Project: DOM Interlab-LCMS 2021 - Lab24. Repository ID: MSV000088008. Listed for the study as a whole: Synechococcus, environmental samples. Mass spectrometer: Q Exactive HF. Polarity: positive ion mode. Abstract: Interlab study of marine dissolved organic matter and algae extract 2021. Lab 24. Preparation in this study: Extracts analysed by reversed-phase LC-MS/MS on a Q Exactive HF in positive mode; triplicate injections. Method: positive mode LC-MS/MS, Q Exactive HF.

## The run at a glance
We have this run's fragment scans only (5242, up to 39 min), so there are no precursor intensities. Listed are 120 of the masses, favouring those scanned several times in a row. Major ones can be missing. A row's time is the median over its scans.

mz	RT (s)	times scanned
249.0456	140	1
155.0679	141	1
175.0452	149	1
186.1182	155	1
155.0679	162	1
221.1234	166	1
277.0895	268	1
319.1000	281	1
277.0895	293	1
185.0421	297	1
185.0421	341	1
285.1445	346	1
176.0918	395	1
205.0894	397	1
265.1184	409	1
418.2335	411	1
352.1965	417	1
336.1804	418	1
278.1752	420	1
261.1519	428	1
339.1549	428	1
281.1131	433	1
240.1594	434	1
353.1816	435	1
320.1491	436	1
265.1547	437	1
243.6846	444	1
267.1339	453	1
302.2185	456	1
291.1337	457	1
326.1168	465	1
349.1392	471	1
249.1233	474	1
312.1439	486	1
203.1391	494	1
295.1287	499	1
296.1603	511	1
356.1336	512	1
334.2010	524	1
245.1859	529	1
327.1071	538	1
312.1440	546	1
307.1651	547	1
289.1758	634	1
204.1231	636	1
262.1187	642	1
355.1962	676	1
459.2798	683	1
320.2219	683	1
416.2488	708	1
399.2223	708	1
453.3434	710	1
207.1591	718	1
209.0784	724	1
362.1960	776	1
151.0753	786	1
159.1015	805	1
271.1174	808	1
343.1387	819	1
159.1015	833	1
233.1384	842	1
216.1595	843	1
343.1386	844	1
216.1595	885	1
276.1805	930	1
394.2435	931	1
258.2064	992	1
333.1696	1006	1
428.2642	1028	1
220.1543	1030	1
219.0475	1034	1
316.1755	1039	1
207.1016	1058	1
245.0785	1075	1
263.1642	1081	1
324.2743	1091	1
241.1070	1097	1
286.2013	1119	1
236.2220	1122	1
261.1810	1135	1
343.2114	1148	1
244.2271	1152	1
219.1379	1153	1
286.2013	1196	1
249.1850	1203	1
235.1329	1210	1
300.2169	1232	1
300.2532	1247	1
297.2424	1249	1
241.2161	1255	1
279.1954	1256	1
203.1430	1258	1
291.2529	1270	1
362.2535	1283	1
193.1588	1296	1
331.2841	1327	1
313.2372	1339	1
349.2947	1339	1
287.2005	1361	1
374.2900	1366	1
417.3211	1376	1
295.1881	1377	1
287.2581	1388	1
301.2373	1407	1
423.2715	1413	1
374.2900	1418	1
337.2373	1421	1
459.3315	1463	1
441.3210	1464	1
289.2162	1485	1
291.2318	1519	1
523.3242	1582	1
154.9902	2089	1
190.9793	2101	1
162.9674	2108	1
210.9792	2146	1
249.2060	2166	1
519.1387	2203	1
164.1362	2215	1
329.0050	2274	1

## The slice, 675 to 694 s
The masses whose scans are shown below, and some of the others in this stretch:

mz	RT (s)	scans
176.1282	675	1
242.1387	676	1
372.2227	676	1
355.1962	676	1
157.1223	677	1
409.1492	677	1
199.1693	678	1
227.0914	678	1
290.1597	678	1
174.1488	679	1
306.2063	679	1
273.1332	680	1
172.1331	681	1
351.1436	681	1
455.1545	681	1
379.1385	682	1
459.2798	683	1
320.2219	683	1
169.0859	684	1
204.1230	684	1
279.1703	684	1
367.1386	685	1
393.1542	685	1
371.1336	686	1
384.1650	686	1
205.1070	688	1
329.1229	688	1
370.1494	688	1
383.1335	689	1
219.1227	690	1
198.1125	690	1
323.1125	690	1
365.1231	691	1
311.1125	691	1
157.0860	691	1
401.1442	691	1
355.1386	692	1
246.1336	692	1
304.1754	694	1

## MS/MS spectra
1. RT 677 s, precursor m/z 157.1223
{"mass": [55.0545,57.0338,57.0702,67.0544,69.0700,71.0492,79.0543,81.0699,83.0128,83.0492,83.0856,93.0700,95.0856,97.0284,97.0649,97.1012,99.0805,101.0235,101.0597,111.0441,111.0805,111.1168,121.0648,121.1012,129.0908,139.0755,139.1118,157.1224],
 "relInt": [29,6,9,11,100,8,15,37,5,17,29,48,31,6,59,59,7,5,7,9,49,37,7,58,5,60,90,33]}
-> Likely formula C9H16O2 ([M+H]+, ion C9H17O2+). Confidence 0.97.
Assigned peaks: m/z 55.0545 C4H7+; m/z 57.0338 C3H5O+; m/z 57.0702 C4H9+; m/z 67.0544 C5H7+; m/z 69.0700 C5H9+; m/z 71.0492 C4H7O+; m/z 79.0543 C6H7+; m/z 81.0699 C6H9+; m/z 83.0492 C5H7O+; m/z 83.0856 C6H11+; m/z 93.0700 C7H9+; m/z 95.0856 C7H11+; m/z 97.0649 C6H9O+; m/z 97.1012 C7H13+; m/z 99.0805 C6H11O+; m/z 101.0597 C5H9O2+; m/z 111.0805 C7H11O+; m/z 111.1168 C8H15+; m/z 121.1012 C9H13+; m/z 129.0908 C7H13O2+; m/z 139.1118 C9H15O+; m/z 157.1224 C9H17O2+ (precursor)

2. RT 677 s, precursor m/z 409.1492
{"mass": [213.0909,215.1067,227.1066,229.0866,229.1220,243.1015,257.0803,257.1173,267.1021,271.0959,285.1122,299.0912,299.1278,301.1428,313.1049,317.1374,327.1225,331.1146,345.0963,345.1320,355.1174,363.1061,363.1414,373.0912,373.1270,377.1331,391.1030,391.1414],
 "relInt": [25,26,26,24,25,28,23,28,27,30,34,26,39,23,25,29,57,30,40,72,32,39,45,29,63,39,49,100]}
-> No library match. No confident formula. Neutral losses: 3 H2O to 355.1174, C6H12O6 to 229.0866.

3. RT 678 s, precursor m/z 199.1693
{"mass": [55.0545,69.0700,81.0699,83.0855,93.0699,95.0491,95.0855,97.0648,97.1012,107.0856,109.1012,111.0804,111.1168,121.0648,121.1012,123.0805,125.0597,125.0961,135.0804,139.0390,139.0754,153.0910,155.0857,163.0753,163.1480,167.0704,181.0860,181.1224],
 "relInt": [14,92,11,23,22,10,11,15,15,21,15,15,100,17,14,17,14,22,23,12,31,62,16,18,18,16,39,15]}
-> Tentatively 5-Dodecanolide, CCCCCCCC1CCCC(=O)O1 (C12H22O2, [M+H]+). Confidence 0.56. Class: Lactones.
Chance of each structure for C12H22O2 [M+H]+: 5-Dodecanolide, CCCCCCCC1CCCC(=O)O1, p=0.56; 5,5-dibutyloxolan-2-one, CCCCC1(CCCC)CCC(=O)O1, p=0.05; something else, p=0.39
Assigned peaks: m/z 55.0545 C4H7+; m/z 69.0700 C5H9+; m/z 81.0699 C6H9+; m/z 83.0855 C6H11+; m/z 93.0699 C7H9+; m/z 95.0491 C6H7O+; m/z 95.0855 C7H11+; m/z 97.0648 C6H9O+; m/z 97.1012 C7H13+; m/z 107.0856 C8H11+; m/z 109.1012 C8H13+; m/z 111.0804 C7H11O+; m/z 111.1168 C8H15+; m/z 121.1012 C9H13+; m/z 125.0961 C8H13O+; m/z 163.1480 C12H19+

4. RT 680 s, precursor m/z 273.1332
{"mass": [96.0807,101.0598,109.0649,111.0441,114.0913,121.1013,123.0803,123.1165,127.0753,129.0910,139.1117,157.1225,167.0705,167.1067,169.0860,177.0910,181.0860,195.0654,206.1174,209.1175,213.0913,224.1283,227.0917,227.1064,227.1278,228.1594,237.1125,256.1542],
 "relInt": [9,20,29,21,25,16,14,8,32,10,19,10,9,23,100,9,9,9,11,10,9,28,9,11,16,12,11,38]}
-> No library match. No confident formula. Neutral losses: 2 H2O to 237.1125, CH2O2 to 227.1278, C6H10O4 to 127.0753. Low-mass fragments fit 169.0860 C9H13O3+, 167.1067 C10H15O2+, 167.0705 C9H11O3+, 157.1225 C9H17O2+, 139.1117 C9H15O+, 129.0910 C7H13O2+, 127.0753 C7H11O2+, 123.1165 C9H15+, 123.0803 C8H11O+, 121.1013 C9H13+, 114.0913 C6H12NO+, 111.0441 C6H7O2+, 109.0649 C7H9O+, 101.0598 C5H9O2+, 96.0807 C6H10N+.

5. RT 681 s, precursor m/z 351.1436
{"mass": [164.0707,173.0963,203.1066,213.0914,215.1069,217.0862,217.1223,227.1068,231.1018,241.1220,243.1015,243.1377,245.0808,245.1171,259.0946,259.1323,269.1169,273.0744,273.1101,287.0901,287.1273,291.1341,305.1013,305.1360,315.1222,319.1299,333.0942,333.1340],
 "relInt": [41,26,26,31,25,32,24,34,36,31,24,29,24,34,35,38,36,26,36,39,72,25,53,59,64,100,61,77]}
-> Likely formula C18H22O7 ([M+H]+, ion C18H23O7+). Confidence 0.95.
Assigned peaks: m/z 173.0963 C12H13O+; m/z 203.1066 C13H15O2+; m/z 213.0914 C14H13O2+; m/z 215.1069 C14H15O2+; m/z 217.0862 C13H13O3+; m/z 217.1223 C14H17O2+; m/z 227.1068 C15H15O2+; m/z 231.1018 C14H15O3+; m/z 241.1220 C16H17O2+; m/z 243.1015 C15H15O3+; m/z 243.1377 C16H19O2+; m/z 245.0808 C14H13O4+; m/z 245.1171 C15H17O3+; m/z 259.1323 C16H19O3+; m/z 269.1169 C17H17O3+; m/z 287.1273 C17H19O4+; m/z 305.1013 C16H17O6+; m/z 315.1222 C18H19O5+; m/z 333.1340 C18H21O6+

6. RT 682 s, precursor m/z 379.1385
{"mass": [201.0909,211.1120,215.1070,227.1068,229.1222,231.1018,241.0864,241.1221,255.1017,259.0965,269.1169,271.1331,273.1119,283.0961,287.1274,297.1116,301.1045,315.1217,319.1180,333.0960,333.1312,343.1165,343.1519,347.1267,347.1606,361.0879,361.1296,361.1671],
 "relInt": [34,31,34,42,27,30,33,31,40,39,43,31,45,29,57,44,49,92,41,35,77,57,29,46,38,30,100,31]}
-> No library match. No confident formula. Neutral losses: 2 H2O to 343.1165, C2H6O to 333.0960, C2H4O2 to 319.1180, CH2O2 + H2O to 315.1217.

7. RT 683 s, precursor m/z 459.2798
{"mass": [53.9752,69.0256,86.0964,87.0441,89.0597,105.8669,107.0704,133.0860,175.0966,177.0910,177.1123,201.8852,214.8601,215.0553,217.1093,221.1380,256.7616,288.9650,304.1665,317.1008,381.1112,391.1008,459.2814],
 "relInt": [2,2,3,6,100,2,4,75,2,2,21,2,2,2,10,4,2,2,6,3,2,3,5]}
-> [M+H]+ of C20H42O11, probably decaethylene glycol, OCCOCCOCCOCCOCCOCCOCCOCCOCCOCCO. Confidence 0.89. Class: Organooxygen compounds.
Chance of each structure for C20H42O11 [M+H]+: decaethylene glycol, OCCOCCOCCOCCOCCOCCOCCOCCOCCOCCO, p=0.89; something else, p=0.11
Assigned peaks: m/z 87.0441 C4H7O2+; m/z 89.0597 C4H9O2+ (*CCOCCO); m/z 133.0860 C6H13O3+ (*CCOCCOCCO); m/z 177.1123 C8H17O4+ (*CCOCCOCCOCCO); m/z 221.1380 C10H21O5+ (*CCOCCOCCOCCOCCO); m/z 459.2814 C20H43O11+ (precursor)

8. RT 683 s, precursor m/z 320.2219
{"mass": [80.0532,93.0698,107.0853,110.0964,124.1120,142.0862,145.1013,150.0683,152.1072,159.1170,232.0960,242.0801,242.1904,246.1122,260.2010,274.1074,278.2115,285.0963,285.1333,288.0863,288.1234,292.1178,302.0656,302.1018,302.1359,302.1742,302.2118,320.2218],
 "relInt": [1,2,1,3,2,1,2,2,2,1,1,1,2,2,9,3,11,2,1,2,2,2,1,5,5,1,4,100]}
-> Likely formula C19H29NO3 ([M+H]+, ion C19H30NO3+). Confidence 0.79.
Assigned peaks: m/z 93.0698 C7H9+; m/z 107.0853 C8H11+; m/z 110.0964 C7H12N+; m/z 124.1120 C8H14N+; m/z 142.0862 C7H12NO2+; m/z 145.1013 C11H13+; m/z 150.0683 C9H10O2+•; m/z 152.1072 C9H14NO+; m/z 159.1170 C12H15+; m/z 242.1904 C17H24N+; m/z 260.2010 C17H26NO+; m/z 278.2115 C17H28NO2+; m/z 302.2118 C19H28NO2+; m/z 320.2218 C19H30NO3+ (precursor)

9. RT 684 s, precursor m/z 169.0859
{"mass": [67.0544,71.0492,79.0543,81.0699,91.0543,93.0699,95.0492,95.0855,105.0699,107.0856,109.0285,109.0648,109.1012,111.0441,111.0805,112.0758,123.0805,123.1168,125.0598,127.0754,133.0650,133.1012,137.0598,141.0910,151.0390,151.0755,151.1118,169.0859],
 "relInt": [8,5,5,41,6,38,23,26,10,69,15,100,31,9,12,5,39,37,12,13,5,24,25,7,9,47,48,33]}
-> Likely formula C9H12O3 ([M+H]+, ion C9H13O3+). Confidence 0.77.
Assigned peaks: m/z 67.0544 C5H7+; m/z 71.0492 C4H7O+; m/z 79.0543 C6H7+; m/z 81.0699 C6H9+; m/z 91.0543 C7H7+; m/z 93.0699 C7H9+; m/z 95.0492 C6H7O+; m/z 95.0855 C7H11+; m/z 105.0699 C8H9+; m/z 107.0856 C8H11+; m/z 109.0285 C6H5O2+; m/z 109.0648 C7H9O+; m/z 111.0441 C6H7O2+; m/z 111.0805 C7H11O+; m/z 123.0805 C8H11O+; m/z 125.0598 C7H9O2+; m/z 127.0754 C7H11O2+; m/z 133.0650 C9H9O+; m/z 137.0598 C8H9O2+; m/z 141.0910 C8H13O2+; m/z 151.0755 C9H11O2+; m/z 169.0859 C9H13O3+ (precursor)

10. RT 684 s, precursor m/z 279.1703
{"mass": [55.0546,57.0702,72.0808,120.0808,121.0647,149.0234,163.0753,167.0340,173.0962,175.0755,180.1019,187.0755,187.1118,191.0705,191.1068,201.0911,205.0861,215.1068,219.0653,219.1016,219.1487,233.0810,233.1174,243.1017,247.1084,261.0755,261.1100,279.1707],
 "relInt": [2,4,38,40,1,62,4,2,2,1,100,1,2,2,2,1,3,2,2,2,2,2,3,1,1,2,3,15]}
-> Tentatively COC(=O)C(Cc1ccccc1)NC(=O)C(N)C(C)C or a related isomer (C15H22N2O3, [M+H]+). Confidence 0.55. Class: Carboxylic acids and derivatives.
Assigned peaks: m/z 72.0808 C4H10N+; m/z 120.0808 C8H10N+; m/z 149.0234 C8H5O3+; m/z 180.1019 C10H14NO2+; m/z 279.1707 C15H23N2O3+ (precursor)

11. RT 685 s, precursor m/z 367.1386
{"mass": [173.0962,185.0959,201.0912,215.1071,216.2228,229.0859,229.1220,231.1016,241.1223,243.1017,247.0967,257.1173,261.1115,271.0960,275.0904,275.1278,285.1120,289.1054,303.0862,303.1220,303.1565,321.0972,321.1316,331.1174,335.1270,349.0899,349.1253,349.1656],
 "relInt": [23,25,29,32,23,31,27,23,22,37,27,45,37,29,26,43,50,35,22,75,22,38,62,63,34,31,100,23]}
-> Likely formula C18H22O8 ([M+H]+, ion C18H23O8+). Confidence 0.97.
Assigned peaks: m/z 173.0962 C12H13O+; m/z 185.0959 C13H13O+; m/z 201.0912 C13H13O2+; m/z 215.1071 C14H15O2+; m/z 229.0859 C14H13O3+; m/z 229.1220 C15H17O2+; m/z 231.1016 C14H15O3+; m/z 241.1223 C16H17O2+; m/z 243.1017 C15H15O3+; m/z 247.0967 C14H15O4+; m/z 257.1173 C16H17O3+; m/z 261.1115 C15H17O4+; m/z 271.0960 C16H15O4+; m/z 275.1278 C16H19O4+; m/z 285.1120 C17H17O4+; m/z 303.0862 C16H15O6+; m/z 303.1220 C17H19O5+; m/z 321.0972 C16H17O7+; m/z 331.1174 C18H19O6+

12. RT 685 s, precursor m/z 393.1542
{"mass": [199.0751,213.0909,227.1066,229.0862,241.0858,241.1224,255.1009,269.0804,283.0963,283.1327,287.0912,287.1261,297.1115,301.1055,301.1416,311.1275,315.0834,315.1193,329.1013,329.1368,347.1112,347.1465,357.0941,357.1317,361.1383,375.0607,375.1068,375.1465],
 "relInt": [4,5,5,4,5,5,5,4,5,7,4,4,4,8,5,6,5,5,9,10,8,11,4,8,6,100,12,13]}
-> Likely formula C20H24O8 ([M+H]+, ion C20H25O8+).

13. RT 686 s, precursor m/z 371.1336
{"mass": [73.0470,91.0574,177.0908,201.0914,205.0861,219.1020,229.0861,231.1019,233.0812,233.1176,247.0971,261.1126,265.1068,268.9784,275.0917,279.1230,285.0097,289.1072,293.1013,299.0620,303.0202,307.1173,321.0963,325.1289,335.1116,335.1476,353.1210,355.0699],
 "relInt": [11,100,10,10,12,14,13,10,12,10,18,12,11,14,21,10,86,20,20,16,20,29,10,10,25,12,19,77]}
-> Likely formula C17H22O9 ([M+H]+, ion C17H23O9+). Much of the strong signal is not assigned to this ion.

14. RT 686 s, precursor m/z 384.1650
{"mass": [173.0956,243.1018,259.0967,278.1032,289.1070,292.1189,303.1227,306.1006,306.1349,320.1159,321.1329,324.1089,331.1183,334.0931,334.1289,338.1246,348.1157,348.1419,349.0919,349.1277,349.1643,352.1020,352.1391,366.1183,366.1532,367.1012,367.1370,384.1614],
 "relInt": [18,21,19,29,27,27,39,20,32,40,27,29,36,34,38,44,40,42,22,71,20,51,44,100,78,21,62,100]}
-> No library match. No confident formula. Neutral losses: CH4O to 352.1391, H2O + NH3 to 349.1277, C2H6O to 338.1246.

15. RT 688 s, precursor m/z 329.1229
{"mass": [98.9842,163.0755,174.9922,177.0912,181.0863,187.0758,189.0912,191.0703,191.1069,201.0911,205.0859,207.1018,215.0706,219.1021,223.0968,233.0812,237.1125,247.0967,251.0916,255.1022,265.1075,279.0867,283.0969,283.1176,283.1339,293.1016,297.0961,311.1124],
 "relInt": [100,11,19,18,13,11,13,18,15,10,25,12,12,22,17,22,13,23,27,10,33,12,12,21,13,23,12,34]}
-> Likely formula C15H20O8 ([M+H]+, ion C15H21O8+). Confidence 0.94.
Assigned peaks: m/z 163.0755 C10H11O2+; m/z 177.0912 C11H13O2+; m/z 181.0863 C10H13O3+; m/z 187.0758 C12H11O2+; m/z 189.0912 C12H13O2+; m/z 191.0703 C11H11O3+; m/z 191.1069 C12H15O2+; m/z 201.0911 C13H13O2+; m/z 205.0859 C12H13O3+; m/z 207.1018 C12H15O3+; m/z 215.0706 C13H11O3+; m/z 219.1021 C13H15O3+; m/z 223.0968 C12H15O4+; m/z 233.0812 C13H13O4+; m/z 237.1125 C13H17O4+; m/z 247.0967 C14H15O4+; m/z 251.0916 C13H15O5+; m/z 265.1075 C14H17O5+; m/z 279.0867 C14H15O6+; m/z 283.1176 C14H19O6+; m/z 293.1016 C15H17O6+; m/z 297.0961 C14H17O7+; m/z 311.1124 C15H19O7+

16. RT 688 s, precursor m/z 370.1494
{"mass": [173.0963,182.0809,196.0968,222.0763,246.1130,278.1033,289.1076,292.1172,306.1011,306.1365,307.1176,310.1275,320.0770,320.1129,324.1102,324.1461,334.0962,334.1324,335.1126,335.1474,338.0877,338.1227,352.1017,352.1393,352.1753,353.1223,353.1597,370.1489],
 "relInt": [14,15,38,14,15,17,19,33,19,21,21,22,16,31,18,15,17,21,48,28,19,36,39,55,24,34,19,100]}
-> Tentative composition C17H24NO8+. Confidence 0.89.
Assigned peaks: m/z 173.0963 C12H13O+; m/z 182.0809 C9H12NO3+; m/z 196.0968 C10H14NO3+; m/z 222.0763 C11H12NO4+; m/z 246.1130 C14H16NO3+; m/z 278.1033 C14H16NO5+; m/z 289.1076 C16H17O5+; m/z 292.1172 C15H18NO5+; m/z 307.1176 C16H19O6+; m/z 320.1129 C16H18NO6+; m/z 335.1126 C17H19O7+; m/z 338.1227 C16H20NO7+; m/z 352.1393 C17H22NO7+; m/z 370.1489 C17H24NO8+ (precursor)

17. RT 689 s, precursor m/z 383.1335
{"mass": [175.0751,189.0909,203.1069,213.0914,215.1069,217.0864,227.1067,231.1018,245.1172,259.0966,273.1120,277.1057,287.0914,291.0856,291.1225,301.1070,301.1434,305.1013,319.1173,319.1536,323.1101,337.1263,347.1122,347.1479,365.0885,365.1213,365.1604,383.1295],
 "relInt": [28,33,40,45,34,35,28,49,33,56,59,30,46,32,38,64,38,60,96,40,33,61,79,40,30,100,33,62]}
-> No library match. No confident formula. Neutral losses: 2 H2O to 347.1122, CH2O2 + H2O to 319.1173.

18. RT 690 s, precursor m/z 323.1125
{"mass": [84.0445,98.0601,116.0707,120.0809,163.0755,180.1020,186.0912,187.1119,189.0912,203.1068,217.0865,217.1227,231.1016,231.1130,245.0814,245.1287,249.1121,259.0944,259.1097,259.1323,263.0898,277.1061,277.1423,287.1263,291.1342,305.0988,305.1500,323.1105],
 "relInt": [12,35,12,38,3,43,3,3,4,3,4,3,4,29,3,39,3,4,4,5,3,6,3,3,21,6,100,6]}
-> Probably not a sample metabolite as such: calcium adduct ion, CaC10H23N2O7+. Confidence 0.55.

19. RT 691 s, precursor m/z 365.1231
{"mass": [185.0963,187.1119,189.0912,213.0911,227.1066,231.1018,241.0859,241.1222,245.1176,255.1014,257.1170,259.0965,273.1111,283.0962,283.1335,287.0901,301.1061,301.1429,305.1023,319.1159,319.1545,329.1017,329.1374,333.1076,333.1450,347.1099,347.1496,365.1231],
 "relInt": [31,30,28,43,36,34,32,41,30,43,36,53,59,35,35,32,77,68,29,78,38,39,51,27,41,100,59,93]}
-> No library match. No confident formula. Neutral losses: 2 H2O to 329.1017, C2H4O2 to 305.1023, CH2O2 + H2O to 301.1061, C6H8O6 to 189.0912.

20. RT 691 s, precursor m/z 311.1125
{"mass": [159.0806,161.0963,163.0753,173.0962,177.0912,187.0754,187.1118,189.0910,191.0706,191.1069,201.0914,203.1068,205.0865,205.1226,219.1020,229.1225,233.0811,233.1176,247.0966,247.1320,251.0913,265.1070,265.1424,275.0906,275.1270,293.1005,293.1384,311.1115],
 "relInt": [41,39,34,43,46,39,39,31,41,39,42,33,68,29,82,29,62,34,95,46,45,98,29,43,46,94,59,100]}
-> Likely formula C15H18O7 ([M+H]+, ion C15H19O7+). Confidence 0.77.
Assigned peaks: m/z 159.0806 C11H11O+; m/z 161.0963 C11H13O+; m/z 163.0753 C10H11O2+; m/z 173.0962 C12H13O+; m/z 177.0912 C11H13O2+; m/z 187.0754 C12H11O2+; m/z 187.1118 C13H15O+; m/z 189.0910 C12H13O2+; m/z 191.0706 C11H11O3+; m/z 191.1069 C12H15O2+; m/z 201.0914 C13H13O2+; m/z 203.1068 C13H15O2+; m/z 205.0865 C12H13O3+; m/z 205.1226 C13H17O2+; m/z 219.1020 C13H15O3+; m/z 233.0811 C13H13O4+; m/z 233.1176 C14H17O3+; m/z 247.0966 C14H15O4+; m/z 251.0913 C13H15O5+; m/z 265.1070 C14H17O5+; m/z 275.0906 C15H15O5+; m/z 311.1115 C15H19O7+ (precursor)

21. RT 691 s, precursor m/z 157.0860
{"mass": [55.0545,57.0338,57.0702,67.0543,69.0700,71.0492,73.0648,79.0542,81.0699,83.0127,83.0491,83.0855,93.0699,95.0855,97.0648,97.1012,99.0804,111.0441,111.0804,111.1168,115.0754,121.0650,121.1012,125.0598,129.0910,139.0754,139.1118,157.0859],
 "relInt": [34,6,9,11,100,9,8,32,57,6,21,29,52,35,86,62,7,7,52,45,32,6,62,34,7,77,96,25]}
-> Likely formula C8H12O3 ([M+H]+, ion C8H13O3+). Confidence 0.76.
Assigned peaks: m/z 55.0545 C4H7+; m/z 57.0338 C3H5O+; m/z 57.0702 C4H9+; m/z 67.0543 C5H7+; m/z 69.0700 C5H9+; m/z 71.0492 C4H7O+; m/z 73.0648 C4H9O+; m/z 79.0542 C6H7+; m/z 81.0699 C6H9+; m/z 83.0127 C4H3O2+; m/z 83.0491 C5H7O+; m/z 83.0855 C6H11+; m/z 93.0699 C7H9+; m/z 95.0855 C7H11+; m/z 97.0648 C6H9O+; m/z 99.0804 C6H11O+; m/z 111.0441 C6H7O2+; m/z 111.0804 C7H11O+; m/z 115.0754 C6H11O2+; m/z 121.0650 C8H9O+; m/z 125.0598 C7H9O2+; m/z 129.0910 C7H13O2+; m/z 139.0754 C8H11O2+; m/z 157.0859 C8H13O3+ (precursor)

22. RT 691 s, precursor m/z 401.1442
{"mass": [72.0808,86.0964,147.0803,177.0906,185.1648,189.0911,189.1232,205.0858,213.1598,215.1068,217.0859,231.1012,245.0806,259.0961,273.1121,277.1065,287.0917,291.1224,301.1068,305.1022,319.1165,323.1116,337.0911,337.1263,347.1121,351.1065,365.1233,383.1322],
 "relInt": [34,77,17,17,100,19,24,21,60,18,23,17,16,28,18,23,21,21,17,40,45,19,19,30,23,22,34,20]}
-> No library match. No confident formula. Neutral losses: 2 H2O to 365.1233, 3 H2O to 347.1121. Low-mass fragments fit 147.0803 C10H11O+, 86.0964 C5H12N+, 72.0808 C4H10N+.

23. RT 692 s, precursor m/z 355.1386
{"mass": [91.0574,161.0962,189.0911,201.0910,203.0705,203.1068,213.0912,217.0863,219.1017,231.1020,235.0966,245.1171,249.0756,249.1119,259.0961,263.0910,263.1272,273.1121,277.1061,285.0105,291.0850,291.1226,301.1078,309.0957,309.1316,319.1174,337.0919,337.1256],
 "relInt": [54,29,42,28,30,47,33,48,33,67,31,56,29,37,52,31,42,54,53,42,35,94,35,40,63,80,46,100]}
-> Likely formula C17H22O8 ([M+H]+, ion C17H23O8+). Confidence 0.91.
Assigned peaks: m/z 161.0962 C11H13O+; m/z 189.0911 C12H13O2+; m/z 201.0910 C13H13O2+; m/z 203.0705 C12H11O3+; m/z 203.1068 C13H15O2+; m/z 213.0912 C14H13O2+; m/z 217.0863 C13H13O3+; m/z 219.1017 C13H15O3+; m/z 231.1020 C14H15O3+; m/z 235.0966 C13H15O4+; m/z 245.1171 C15H17O3+; m/z 249.0756 C13H13O5+; m/z 249.1119 C14H17O4+; m/z 259.0961 C15H15O4+; m/z 263.0910 C14H15O5+; m/z 263.1272 C15H19O4+; m/z 273.1121 C16H17O4+; m/z 291.1226 C16H19O5+; m/z 301.1078 C17H17O5+; m/z 319.1174 C17H19O6+

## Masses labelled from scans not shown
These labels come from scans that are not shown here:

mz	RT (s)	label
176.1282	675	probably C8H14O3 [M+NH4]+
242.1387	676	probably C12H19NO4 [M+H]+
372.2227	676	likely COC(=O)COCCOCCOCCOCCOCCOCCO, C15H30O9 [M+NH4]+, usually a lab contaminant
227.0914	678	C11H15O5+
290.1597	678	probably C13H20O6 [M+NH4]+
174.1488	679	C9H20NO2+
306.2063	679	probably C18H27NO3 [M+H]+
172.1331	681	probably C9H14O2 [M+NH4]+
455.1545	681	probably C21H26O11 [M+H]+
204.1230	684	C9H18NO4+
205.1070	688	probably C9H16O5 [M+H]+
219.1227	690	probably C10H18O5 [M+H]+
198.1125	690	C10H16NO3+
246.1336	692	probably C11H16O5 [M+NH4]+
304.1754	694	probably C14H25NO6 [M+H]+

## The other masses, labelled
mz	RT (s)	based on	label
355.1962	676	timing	probably [M+H]+ of the molecule that gives 372.2227 (likely COC(=O)COCCOCCOCCOCCOCCOCCO), usually a lab contaminant
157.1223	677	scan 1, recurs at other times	probably C9H16O2 [M+H]+ (perhaps background, or a peak's tail)
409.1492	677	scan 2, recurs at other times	unassigned (perhaps background, or a peak's tail)
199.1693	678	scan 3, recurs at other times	tentatively 5-Dodecanolide, C12H22O2 [M+H]+ (perhaps background, or a peak's tail)
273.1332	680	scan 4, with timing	probably [M+H]+ of the molecule that gives 290.1597 (C13H20O6)
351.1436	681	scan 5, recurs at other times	probably C18H22O7 [M+H]+ (perhaps background, or a peak's tail)
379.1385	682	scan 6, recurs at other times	unassigned (perhaps background, or a peak's tail)
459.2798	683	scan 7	likely decaethylene glycol, C20H42O11 [M+H]+, usually a lab contaminant
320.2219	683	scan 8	probably C19H29NO3 [M+H]+
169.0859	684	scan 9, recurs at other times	probably C9H12O3 [M+H]+ (perhaps background, or a peak's tail)
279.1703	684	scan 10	tentatively COC(=O)C(Cc1ccccc1)NC(=O)C(N)C(C)C or an isomer, C15H22N2O3 [M+H]+
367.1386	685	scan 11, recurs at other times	probably C18H22O8 [M+H]+ (perhaps background, or a peak's tail)
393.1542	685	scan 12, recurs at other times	probably C20H24O8 [M+H]+ (perhaps background, or a peak's tail)
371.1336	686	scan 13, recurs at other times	probably C17H22O9 [M+H]+ (the spectrum may be mixed) (perhaps background, or a peak's tail)
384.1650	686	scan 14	unassigned
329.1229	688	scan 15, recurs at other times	probably C15H20O8 [M+H]+ (perhaps background, or a peak's tail)
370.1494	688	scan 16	tentatively C17H24NO8+
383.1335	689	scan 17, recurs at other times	unassigned (perhaps background, or a peak's tail)
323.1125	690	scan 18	probably a calcium adduct ion
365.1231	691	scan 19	unassigned
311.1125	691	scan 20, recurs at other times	probably C15H18O7 [M+H]+ (perhaps background, or a peak's tail)
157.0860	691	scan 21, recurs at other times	probably C8H12O3 [M+H]+ (perhaps background, or a peak's tail)
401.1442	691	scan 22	unassigned
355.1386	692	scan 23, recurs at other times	probably C17H22O8 [M+H]+ (perhaps background, or a peak's tail)

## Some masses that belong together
- At 676 s, 2 masses probably come from one molecule, likely COC(=O)COCCOCCOCCOCCOCCOCCO (C15H30O9), usually a lab contaminant: 372.2227 [M+NH4]+ and 355.1962 [M+H]+.
- At 678 s, 2 masses probably come from one molecule, C13H20O6: 290.1597 [M+NH4]+ and 273.1332 [M+H]+.